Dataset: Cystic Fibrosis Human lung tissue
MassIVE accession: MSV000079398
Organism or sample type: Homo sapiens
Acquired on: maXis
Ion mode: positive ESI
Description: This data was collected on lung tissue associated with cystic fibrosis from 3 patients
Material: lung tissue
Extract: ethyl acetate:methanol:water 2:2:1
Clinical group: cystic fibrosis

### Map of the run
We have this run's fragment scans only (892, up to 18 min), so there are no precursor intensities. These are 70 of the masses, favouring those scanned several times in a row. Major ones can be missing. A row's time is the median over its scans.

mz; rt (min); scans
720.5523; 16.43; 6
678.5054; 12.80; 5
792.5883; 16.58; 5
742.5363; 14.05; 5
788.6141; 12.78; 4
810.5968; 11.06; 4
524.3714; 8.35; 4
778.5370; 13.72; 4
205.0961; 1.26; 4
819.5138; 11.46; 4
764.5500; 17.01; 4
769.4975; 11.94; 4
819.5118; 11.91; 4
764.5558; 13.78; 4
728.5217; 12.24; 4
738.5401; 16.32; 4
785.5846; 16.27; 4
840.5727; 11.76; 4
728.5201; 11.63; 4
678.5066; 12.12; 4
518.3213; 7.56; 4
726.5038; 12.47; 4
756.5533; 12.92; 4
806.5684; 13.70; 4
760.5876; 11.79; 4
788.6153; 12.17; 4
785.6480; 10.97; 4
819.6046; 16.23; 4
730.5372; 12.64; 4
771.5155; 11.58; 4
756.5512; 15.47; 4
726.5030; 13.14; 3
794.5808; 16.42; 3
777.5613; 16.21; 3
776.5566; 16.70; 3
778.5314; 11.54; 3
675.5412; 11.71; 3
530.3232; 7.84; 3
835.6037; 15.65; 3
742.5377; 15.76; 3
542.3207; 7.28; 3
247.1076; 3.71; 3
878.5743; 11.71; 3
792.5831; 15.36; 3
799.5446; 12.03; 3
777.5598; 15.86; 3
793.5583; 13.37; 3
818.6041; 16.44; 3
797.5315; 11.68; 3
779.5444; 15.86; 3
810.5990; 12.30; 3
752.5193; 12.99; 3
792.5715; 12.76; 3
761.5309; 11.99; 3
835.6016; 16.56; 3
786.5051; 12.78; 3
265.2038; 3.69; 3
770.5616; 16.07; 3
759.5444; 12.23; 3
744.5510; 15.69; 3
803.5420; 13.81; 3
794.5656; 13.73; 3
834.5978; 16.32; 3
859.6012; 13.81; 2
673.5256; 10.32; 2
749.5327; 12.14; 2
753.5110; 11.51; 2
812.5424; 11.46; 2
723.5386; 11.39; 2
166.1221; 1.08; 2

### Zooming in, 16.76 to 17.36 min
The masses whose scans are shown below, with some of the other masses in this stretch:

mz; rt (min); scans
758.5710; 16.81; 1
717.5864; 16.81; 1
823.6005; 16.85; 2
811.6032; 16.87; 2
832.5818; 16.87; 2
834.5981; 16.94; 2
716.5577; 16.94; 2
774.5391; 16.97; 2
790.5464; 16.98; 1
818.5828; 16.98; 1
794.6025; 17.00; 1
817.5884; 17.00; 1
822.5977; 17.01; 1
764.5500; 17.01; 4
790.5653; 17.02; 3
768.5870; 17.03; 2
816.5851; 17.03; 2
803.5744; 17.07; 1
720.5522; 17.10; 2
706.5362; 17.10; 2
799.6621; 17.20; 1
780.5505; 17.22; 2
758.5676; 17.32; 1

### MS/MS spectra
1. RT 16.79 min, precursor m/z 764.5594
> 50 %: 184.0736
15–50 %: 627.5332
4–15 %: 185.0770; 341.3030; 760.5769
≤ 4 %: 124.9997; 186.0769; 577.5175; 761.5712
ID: Lipid: PC O-36:6 (C44H78NO7P, [M+H]+).
Peak assignments: 341.3030: C21H41O3+; 627.5332: C41H71O4+

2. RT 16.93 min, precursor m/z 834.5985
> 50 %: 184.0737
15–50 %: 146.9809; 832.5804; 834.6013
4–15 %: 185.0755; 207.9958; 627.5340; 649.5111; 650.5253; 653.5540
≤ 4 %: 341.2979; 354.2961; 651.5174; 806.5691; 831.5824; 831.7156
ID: Lipid PC 40:6 (C48H84NO8P, [M+H]+); chains and positions are not fixed. (p = 0.92).
Peak assignments: 627.5340: C41H71O4+; 649.5111: C36H74O7P+; 834.6013: C48H85NO8P+ (precursor)

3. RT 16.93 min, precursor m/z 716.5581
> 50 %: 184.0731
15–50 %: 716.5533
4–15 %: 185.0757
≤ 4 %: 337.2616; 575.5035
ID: C40H79NO7P+; most likely C40H78NO7P as [M+H]+. No structure assigned. (p = 0.94) Likely class: Glycerophospholipids.

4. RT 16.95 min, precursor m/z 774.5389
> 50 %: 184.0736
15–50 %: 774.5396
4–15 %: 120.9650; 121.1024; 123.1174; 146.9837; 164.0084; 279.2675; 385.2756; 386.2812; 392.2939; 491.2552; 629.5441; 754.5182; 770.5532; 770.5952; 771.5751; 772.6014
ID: Best ion formula, uncertain: C45H77NO7P+. This scan alone may not settle the call. (p = 0.71).
Peak assignments: 121.1024: C9H13+; 123.1174: C9H15+; 279.2675: C19H35O+; 491.2552: C27H40O6P+

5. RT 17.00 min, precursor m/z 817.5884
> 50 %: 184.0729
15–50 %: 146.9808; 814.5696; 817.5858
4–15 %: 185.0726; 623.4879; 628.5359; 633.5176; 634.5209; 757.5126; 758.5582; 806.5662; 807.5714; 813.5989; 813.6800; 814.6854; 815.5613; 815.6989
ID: Best ion formula, uncertain: C46H84NNaO7P+. (p = 0.75) Likely class: Glycerophospholipids. What was isolated is the M+1 isotope of that ion.

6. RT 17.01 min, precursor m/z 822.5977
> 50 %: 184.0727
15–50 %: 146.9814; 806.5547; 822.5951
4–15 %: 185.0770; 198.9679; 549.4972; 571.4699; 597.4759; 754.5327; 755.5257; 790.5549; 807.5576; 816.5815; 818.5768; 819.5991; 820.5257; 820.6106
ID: Best ion formula, uncertain: C47H85NO8P+.
Peak assignments: 549.4972: C32H70O4P+; 571.4699: C37H63O4+; 754.5327: C42H77NO8P+ (loss of C5H8); 822.5951: C47H85NO8P+ (precursor)

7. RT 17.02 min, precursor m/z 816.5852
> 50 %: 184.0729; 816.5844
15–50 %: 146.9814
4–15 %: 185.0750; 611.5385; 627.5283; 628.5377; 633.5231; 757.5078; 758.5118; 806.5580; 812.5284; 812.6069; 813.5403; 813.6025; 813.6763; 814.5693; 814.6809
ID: Best ion formula, uncertain: C46H84NNaO7P+. (p = 0.77). Likely class: Glycerophospholipids.
Peak assignments: 757.5078: C43H75NaO7P+ (loss of C3H9N); 758.5118: C42H74NNaO7P+ (loss of C4H10); 816.5844: C46H84NNaO7P+ (precursor)

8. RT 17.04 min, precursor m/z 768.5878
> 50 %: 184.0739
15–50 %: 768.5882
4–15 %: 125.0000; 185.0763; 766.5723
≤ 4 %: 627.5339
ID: Lipid: PC O-36:4 (C44H82NO7P, [M+H]+). Sum composition; the individual chains are not resolved.

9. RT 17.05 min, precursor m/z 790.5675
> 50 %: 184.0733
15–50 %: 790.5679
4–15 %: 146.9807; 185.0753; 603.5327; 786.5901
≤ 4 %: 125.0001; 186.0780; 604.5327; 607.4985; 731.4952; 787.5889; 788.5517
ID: Best ion formula, uncertain: C44H82NNaO7P+. Another ion of the same compound would help confirm this. (p = 0.83)

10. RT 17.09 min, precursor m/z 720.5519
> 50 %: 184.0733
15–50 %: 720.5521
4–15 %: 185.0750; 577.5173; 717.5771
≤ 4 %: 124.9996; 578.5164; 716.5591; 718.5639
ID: phosphatidylcholine; PC 31:0; C39H78NO8P; [M+H]+.
Peak assignments: 577.5173: C37H69O4+; 720.5521: C39H79NO8P+ (precursor)

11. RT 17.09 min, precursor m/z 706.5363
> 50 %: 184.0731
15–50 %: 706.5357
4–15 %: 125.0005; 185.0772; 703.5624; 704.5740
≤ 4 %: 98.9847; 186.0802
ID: PC 30:0, C38H76NO8P, [M+H]+; phosphatidylcholine by its class-specific fragments. Only the total of carbons and double bonds is known.

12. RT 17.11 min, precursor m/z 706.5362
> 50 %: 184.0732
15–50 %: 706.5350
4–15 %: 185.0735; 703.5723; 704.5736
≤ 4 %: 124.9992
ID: [M+H]+ of PC 30:0, C38H76NO8P (rule-based lipid annotation).

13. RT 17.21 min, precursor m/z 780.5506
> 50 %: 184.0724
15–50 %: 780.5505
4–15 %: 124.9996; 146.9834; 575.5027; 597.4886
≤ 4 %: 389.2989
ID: Best ion formula, uncertain: C42H80NNaO8P+. (p = 0.62) Likely class: Glycerophospholipids.

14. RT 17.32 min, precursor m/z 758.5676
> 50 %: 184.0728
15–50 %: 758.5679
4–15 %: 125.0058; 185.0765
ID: Lipid PC 34:2 (C42H80NO8P, [M+H]+); chains and positions are not fixed. (p = 0.97)

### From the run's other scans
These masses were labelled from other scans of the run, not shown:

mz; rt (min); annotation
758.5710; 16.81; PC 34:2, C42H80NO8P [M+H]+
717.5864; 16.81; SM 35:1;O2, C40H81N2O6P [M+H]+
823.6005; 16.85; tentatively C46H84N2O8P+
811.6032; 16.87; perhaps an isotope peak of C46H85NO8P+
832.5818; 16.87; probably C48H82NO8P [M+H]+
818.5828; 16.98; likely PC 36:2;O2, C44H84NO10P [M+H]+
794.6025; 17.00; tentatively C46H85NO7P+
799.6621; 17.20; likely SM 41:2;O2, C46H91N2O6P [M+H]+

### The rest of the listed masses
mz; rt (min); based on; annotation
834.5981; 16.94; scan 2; PC 40:6, C48H84NO8P [M+H]+
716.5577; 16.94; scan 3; probably C40H78NO7P [M+H]+
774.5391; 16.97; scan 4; tentatively C45H77NO7P+
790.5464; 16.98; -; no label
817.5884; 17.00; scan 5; perhaps an isotope peak of C46H84NNaO7P+
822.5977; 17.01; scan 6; tentatively C47H85NO8P+
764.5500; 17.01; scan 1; PC O-36:6, C44H78NO7P [M+H]+
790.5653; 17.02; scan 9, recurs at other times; tentatively C44H82NNaO7P+ (perhaps background, or a peak's tail)
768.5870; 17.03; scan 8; PC O-36:4, C44H82NO7P [M+H]+
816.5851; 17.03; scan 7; tentatively C46H84NNaO7P+
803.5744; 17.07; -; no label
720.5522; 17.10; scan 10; PC 31:0, C39H78NO8P [M+H]+
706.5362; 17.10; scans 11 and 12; PC 30:0, C38H76NO8P [M+H]+
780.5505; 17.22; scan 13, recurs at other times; tentatively C42H80NNaO8P+ (perhaps background, or a peak's tail)
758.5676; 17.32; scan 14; PC 34:2, C42H80NO8P [M+H]+